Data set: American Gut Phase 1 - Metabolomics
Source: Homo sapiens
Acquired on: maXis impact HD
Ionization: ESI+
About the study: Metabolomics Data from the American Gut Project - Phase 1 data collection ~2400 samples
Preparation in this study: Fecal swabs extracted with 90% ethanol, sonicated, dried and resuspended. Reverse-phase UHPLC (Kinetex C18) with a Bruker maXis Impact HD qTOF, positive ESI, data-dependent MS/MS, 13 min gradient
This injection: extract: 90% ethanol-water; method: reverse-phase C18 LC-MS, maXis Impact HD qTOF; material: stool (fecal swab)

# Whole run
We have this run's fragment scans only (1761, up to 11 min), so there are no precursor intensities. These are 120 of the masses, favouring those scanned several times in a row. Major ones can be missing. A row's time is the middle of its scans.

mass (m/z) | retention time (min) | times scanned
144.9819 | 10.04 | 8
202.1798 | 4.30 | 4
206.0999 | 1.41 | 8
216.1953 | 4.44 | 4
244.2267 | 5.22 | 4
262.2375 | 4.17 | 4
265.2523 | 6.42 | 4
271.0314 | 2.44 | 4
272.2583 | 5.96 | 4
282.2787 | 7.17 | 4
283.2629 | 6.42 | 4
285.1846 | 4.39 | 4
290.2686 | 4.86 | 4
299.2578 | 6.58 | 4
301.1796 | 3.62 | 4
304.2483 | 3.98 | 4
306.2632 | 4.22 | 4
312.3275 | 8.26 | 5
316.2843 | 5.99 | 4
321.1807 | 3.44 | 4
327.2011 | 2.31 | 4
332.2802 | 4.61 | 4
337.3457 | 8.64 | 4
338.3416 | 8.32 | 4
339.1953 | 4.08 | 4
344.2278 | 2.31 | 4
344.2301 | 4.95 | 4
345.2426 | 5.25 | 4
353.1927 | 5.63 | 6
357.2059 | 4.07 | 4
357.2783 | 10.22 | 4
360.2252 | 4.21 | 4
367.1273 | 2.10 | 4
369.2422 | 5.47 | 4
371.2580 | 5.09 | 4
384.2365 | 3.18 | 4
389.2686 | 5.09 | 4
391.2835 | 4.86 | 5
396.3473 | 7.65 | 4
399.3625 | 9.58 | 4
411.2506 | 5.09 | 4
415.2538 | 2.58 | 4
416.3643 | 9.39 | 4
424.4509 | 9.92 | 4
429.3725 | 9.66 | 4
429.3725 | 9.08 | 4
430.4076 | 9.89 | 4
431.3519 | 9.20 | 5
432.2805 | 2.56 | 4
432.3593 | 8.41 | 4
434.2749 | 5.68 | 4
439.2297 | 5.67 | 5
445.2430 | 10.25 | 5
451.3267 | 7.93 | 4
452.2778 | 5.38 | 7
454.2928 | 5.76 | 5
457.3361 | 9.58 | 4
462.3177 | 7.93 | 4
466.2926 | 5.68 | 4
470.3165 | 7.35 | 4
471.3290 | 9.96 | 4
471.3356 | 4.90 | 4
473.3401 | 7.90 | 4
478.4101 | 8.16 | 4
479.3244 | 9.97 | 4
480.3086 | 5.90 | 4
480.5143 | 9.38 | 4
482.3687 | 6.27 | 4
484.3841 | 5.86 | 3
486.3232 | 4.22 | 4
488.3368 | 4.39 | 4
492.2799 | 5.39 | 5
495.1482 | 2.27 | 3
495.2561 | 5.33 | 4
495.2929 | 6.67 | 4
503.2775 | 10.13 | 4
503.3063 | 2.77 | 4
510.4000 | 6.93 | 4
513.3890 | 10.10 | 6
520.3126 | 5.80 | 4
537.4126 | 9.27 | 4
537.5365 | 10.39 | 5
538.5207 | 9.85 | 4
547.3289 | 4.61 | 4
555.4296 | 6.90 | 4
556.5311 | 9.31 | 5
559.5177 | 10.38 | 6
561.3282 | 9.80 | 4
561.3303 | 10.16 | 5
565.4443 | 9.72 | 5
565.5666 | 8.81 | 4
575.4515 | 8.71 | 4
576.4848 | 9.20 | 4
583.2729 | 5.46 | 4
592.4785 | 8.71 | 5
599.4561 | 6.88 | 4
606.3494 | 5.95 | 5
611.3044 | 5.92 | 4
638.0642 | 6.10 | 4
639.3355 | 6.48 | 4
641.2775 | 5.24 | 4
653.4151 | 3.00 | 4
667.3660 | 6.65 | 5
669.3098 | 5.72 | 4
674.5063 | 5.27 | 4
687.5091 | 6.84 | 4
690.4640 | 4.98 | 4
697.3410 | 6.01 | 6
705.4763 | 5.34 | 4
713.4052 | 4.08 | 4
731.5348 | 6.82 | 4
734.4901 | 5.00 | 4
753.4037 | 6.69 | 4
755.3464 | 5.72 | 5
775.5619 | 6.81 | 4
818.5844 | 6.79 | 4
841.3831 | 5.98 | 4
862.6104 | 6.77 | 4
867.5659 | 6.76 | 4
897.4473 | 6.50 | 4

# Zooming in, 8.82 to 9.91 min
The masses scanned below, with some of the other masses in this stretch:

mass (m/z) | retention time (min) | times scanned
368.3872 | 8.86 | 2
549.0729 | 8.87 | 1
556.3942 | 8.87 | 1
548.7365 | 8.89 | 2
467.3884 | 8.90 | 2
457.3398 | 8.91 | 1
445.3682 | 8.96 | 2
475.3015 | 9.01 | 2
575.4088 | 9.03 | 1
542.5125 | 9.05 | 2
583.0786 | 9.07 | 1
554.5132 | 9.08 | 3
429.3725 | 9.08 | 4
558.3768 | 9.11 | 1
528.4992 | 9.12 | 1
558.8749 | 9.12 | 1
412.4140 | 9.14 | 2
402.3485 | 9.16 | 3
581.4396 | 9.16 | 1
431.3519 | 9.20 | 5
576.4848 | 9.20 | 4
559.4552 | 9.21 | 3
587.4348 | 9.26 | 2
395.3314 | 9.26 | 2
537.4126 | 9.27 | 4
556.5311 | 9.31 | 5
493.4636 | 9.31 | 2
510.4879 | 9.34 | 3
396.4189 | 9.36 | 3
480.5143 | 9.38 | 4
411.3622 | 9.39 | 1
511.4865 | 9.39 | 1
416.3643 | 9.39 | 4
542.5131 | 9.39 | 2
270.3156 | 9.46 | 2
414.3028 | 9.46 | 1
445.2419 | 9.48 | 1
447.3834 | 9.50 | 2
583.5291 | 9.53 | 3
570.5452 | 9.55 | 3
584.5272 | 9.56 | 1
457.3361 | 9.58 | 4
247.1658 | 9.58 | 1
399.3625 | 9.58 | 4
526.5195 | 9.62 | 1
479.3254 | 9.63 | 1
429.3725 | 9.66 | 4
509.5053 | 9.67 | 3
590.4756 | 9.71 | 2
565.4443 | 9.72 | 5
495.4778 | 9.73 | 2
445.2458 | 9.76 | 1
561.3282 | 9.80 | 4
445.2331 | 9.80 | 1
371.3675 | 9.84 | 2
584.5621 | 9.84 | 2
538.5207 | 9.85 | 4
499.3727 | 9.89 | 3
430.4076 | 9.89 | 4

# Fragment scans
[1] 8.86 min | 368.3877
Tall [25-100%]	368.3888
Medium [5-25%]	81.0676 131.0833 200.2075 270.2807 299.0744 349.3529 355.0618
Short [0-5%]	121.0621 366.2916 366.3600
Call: Tentative composition C24H50NO+. A better scan would help confirm this.

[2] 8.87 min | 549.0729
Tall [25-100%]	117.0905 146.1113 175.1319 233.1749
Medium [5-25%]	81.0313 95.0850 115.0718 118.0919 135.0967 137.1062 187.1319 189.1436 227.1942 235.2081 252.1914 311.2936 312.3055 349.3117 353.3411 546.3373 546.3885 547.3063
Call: Fragments with one fitting formula: 137.1062 C8H13N2+, 95.0850 C7H11+.

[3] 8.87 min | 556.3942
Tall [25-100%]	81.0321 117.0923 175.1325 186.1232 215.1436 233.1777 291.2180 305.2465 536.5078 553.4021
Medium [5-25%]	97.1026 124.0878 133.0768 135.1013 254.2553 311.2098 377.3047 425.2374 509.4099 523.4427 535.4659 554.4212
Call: Fragments with one fitting formula: 135.1013 C6H15O3+.

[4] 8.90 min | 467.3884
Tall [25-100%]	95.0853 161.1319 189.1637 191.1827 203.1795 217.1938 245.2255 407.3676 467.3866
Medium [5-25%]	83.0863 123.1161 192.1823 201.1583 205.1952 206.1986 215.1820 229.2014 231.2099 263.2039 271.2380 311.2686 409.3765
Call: The ion is C32H51O2+. Class: Prenol lipids.
Ranked candidates:
  CC(=O)OC1CCC2(C)C(CCC3(C)C2CCC2C4C5OCC4(CCC5(C)C)CCC23C)C1(C)C as [M+H-H2O]+ (14%)
  C=C(C)C1CCC2(C)CCC3(C)C(=C12)CCC1C2(C)CCC(OC(C)=O)C(C)(C)C2CCC13C as [M+H]+ (6%)
  none of these (80%)
Peak assignments:
  467.3866 C32H51O2+ precursor
  407.3676 C30H47+
  245.2255 C18H29+
  231.2099 C17H27+
  217.1938 C16H25+
  205.1952 C15H25+
  203.1795 C15H23+
  189.1637 C14H21+
  161.1319 C12H17+
  123.1161 C9H15+
  95.0853 C7H11+
  83.0863 C6H11+

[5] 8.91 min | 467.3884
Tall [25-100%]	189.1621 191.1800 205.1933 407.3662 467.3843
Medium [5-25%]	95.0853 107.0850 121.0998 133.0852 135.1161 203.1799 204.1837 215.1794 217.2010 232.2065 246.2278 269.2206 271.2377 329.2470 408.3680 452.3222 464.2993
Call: The ion is C32H51O2+.

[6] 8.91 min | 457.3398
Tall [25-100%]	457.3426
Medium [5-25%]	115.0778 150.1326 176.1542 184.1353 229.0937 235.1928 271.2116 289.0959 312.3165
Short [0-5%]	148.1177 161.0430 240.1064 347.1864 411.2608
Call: Tentative composition C28H45N2O3+. A better scan would help confirm this.

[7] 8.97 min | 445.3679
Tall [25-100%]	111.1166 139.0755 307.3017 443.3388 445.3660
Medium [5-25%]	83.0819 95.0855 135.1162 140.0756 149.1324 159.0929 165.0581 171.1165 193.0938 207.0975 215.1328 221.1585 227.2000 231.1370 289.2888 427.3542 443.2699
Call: Tentative composition C29H49O3+.

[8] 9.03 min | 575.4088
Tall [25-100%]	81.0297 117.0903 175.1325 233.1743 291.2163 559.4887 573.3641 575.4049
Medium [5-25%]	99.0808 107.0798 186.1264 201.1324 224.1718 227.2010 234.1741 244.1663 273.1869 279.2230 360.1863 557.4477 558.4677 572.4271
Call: Fragments with one fitting formula: 99.0808 C6H11O+.

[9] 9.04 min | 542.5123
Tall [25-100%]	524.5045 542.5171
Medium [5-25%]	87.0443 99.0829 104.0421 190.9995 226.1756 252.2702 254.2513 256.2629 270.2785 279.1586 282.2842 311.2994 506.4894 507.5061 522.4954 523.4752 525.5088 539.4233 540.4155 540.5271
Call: Tentative composition C33H68NO4+.

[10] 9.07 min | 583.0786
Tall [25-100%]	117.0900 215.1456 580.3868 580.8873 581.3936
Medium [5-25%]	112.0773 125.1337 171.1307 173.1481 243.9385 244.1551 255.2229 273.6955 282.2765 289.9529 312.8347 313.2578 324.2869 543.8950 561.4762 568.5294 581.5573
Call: No annotation.

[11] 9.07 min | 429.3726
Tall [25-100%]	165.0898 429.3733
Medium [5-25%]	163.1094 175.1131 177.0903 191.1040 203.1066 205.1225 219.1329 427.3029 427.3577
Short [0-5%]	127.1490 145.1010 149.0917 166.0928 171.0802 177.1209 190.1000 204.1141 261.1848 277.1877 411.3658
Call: The ion is C29H49O2+.
Peak assignments:
  429.3733 C29H49O2+ precursor
  261.1848 C17H25O2+
  205.1225 C13H17O2+
  203.1066 C13H15O2+
  177.0903 C11H13O2+
  171.0802 C12H11O+
  165.0898 C10H13O2+
  145.1010 C11H13+

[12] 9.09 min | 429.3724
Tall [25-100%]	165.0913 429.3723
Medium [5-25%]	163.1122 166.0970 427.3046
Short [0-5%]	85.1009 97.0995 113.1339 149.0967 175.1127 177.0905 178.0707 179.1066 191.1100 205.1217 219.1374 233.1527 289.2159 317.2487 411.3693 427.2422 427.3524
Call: The ion is C29H49O2+.
Peak assignments:
  429.3723 C29H49O2+ precursor
  317.2487 C21H33O2+
  289.2159 C19H29O2+
  233.1527 C15H21O2+
  219.1374 C14H19O2+
  205.1217 C13H17O2+
  179.1066 C11H15O2+
  177.0905 C11H13O2+
  165.0913 C10H13O2+
  163.1122 C11H15O+
  149.0967 C10H13O+
  85.1009 C6H13+

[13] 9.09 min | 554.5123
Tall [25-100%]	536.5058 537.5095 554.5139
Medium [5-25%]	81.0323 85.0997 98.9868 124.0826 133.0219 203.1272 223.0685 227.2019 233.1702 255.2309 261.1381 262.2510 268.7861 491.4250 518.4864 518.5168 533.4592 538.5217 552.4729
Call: Tentative composition C34H68NO4+.

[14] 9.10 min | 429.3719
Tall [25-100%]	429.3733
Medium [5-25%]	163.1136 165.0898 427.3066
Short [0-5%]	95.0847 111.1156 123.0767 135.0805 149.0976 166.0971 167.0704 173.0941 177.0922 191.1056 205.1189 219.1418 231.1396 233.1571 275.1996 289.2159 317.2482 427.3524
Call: The ion is C29H49O2+.

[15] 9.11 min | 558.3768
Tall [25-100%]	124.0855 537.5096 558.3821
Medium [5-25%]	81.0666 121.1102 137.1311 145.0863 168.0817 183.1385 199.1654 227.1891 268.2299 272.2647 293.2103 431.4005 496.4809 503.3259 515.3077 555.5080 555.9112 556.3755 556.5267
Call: Fragments with one fitting formula: 145.0863 C7H13O3+.

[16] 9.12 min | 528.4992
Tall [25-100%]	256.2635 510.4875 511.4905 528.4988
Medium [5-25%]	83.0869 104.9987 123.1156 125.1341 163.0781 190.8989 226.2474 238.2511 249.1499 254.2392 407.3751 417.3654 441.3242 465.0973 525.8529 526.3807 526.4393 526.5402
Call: A weak lead: Cer 32:0;O3, C32H65NO4, [M+H]+.

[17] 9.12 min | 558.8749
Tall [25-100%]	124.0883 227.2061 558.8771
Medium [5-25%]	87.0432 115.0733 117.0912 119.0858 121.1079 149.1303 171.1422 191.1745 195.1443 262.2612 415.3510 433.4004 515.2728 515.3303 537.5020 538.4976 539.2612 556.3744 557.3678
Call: Fragments with one fitting formula: 119.0858 C9H11+, 117.0912 C6H13O2+, 87.0432 C4H7O2+.

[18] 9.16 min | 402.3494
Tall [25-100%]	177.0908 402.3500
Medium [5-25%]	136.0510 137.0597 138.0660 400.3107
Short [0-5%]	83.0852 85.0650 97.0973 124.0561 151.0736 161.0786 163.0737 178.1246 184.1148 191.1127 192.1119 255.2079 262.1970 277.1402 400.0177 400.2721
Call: Fragments with one fitting formula: 85.0650 C5H9O+, 83.0852 C6H11+.

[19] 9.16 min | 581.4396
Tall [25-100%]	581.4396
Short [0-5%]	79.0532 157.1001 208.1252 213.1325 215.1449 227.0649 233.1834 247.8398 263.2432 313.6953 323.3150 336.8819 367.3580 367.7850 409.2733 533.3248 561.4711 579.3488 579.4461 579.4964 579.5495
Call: Tentative composition C32H62NaO7+. Another ion of the same compound would help confirm this.

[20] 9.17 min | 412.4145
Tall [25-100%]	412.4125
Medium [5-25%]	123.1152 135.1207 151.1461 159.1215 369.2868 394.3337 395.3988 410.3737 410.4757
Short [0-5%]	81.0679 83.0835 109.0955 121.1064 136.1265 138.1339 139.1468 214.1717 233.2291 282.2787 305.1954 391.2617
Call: Tentative composition C26H54NO2+.

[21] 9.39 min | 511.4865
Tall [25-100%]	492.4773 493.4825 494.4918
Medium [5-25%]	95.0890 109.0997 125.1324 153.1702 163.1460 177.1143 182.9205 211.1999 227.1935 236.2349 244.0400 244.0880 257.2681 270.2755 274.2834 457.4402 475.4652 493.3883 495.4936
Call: Neutral losses: 2 H2O to 475.4652. Fragments with one fitting formula: 125.1324 C9H17+.

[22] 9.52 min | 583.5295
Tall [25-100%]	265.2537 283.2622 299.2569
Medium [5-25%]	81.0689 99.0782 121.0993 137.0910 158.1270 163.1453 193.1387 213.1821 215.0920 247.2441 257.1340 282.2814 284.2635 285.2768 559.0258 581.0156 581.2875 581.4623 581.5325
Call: The ion is C36H71O5+.
Ranked candidates for C36H70O5 [M+H]+:
  12-(7-hydroxyoctadecanoyloxy)octadecanoic acid, CCCCCCCCCCCC(O)CCCCCC(=O)OC(CCCCCC)CCCCCCCCCCC(=O)O (13%)
  12-(12-hydroxyoctadecanoyloxy)octadecanoic acid, CCCCCCC(O)CCCCCCCCCCC(=O)OC(CCCCCC)CCCCCCCCCCC(=O)O (11%)
  none of these (76%)
Peak assignments:
  299.2569 C18H35O3+
  285.2768 C18H37O2+
  283.2622 C18H35O2+
  265.2537 C18H33O+
  81.0689 C6H9+

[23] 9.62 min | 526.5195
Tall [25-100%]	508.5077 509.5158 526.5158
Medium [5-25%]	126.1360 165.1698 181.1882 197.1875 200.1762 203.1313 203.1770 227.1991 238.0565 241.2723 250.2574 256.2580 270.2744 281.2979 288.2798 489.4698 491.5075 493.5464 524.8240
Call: The ion is C33H68NO3+.
Peak assignments:
  526.5158 C33H68NO3+ precursor
  508.5077 C33H66NO2+
  288.2798 C21H36+•
  227.1991 C14H27O2+

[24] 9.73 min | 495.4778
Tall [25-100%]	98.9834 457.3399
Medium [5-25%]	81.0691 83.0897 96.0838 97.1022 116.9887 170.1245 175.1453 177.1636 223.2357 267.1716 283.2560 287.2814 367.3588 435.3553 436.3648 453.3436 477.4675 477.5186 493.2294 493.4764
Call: Tentative composition C32H63O3+. Some main peaks are unassigned, so the spectrum may be mixed.

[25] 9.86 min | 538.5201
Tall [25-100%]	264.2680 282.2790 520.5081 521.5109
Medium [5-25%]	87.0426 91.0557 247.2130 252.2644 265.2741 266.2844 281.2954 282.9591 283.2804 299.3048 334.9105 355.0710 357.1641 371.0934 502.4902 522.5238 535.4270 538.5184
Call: Fragments are those of a ceramide. Mass fits Cer 18:1;O2/16:0, C34H67NO3, as [M+H]+.
Peak assignments:
  538.5184 C34H68NO3+ precursor
  520.5081 C34H66NO2+
  282.2790 C18H36NO+
  266.2844 C18H36N+
  264.2680 C18H34N+

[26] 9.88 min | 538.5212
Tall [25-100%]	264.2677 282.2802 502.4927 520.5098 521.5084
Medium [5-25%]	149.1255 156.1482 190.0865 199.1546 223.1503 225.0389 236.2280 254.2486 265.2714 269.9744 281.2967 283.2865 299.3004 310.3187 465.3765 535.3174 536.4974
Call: Level 3: Cer 18:1;O2/16:0 | C34H67NO3 | [M+H]+.
Peak assignments:
  520.5098 C34H66NO2+
  282.2802 C18H36NO+
  264.2677 C18H34N+
  254.2486 C16H32NO+

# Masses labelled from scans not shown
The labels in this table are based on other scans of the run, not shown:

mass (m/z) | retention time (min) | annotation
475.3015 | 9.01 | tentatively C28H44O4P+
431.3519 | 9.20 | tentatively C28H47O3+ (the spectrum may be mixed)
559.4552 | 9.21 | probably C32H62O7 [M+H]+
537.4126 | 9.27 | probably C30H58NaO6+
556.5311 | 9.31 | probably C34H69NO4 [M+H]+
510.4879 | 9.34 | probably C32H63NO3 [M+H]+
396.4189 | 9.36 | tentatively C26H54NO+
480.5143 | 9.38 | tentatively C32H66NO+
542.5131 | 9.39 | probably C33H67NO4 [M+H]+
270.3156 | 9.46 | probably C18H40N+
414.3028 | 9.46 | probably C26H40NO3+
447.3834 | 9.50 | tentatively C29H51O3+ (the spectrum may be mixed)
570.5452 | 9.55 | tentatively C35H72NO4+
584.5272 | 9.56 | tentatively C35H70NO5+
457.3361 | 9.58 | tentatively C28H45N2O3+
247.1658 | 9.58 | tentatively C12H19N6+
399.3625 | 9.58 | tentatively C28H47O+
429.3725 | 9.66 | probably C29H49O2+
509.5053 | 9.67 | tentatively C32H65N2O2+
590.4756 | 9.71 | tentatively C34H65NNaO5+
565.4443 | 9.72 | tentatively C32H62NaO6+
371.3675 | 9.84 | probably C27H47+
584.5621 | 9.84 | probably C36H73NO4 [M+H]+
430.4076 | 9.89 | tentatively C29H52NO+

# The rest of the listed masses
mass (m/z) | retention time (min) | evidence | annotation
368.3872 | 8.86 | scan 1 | tentatively C24H50NO+
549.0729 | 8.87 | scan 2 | unassigned
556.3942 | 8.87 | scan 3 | unassigned
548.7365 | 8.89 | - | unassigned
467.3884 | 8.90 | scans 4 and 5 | C32H51O2+
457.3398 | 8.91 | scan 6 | tentatively C28H45N2O3+
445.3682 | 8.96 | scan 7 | tentatively C29H49O3+
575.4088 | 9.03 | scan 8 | unassigned
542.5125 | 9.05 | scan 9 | tentatively C33H68NO4+
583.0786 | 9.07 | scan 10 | unassigned
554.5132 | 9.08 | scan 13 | tentatively C34H68NO4+
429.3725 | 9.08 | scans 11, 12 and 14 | C29H49O2+
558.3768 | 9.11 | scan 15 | unassigned
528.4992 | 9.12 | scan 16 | tentatively Cer 32:0;O3, C32H65NO4 [M+H]+
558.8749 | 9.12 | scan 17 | unassigned
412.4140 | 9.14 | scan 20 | tentatively C26H54NO2+
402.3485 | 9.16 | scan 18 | unassigned
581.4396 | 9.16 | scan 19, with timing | probably [M+Na]+ of the molecule that gives 559.4552 (C32H62O7)
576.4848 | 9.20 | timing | probably [M+NH4]+ of the molecule that gives 559.4552 (C32H62O7)
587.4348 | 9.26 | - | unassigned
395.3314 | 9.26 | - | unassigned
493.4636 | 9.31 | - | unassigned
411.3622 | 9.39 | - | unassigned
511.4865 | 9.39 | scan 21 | unassigned
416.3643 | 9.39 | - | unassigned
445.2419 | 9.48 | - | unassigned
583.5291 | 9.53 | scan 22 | C36H71O5+
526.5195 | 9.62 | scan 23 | C33H68NO3+
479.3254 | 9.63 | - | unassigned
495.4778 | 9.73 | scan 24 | tentatively C32H63O3+ (the spectrum may be mixed)
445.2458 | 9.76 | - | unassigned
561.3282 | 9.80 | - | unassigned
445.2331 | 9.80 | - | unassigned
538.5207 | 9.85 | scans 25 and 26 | Cer 18:1;O2/16:0, C34H67NO3 [M+H]+
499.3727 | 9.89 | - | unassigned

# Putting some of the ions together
- At 9.21 min, 3 masses probably come from one molecule, C32H62O7: 559.4552 [M+H]+, 581.4396 [M+Na]+ and 576.4848 [M+NH4]+.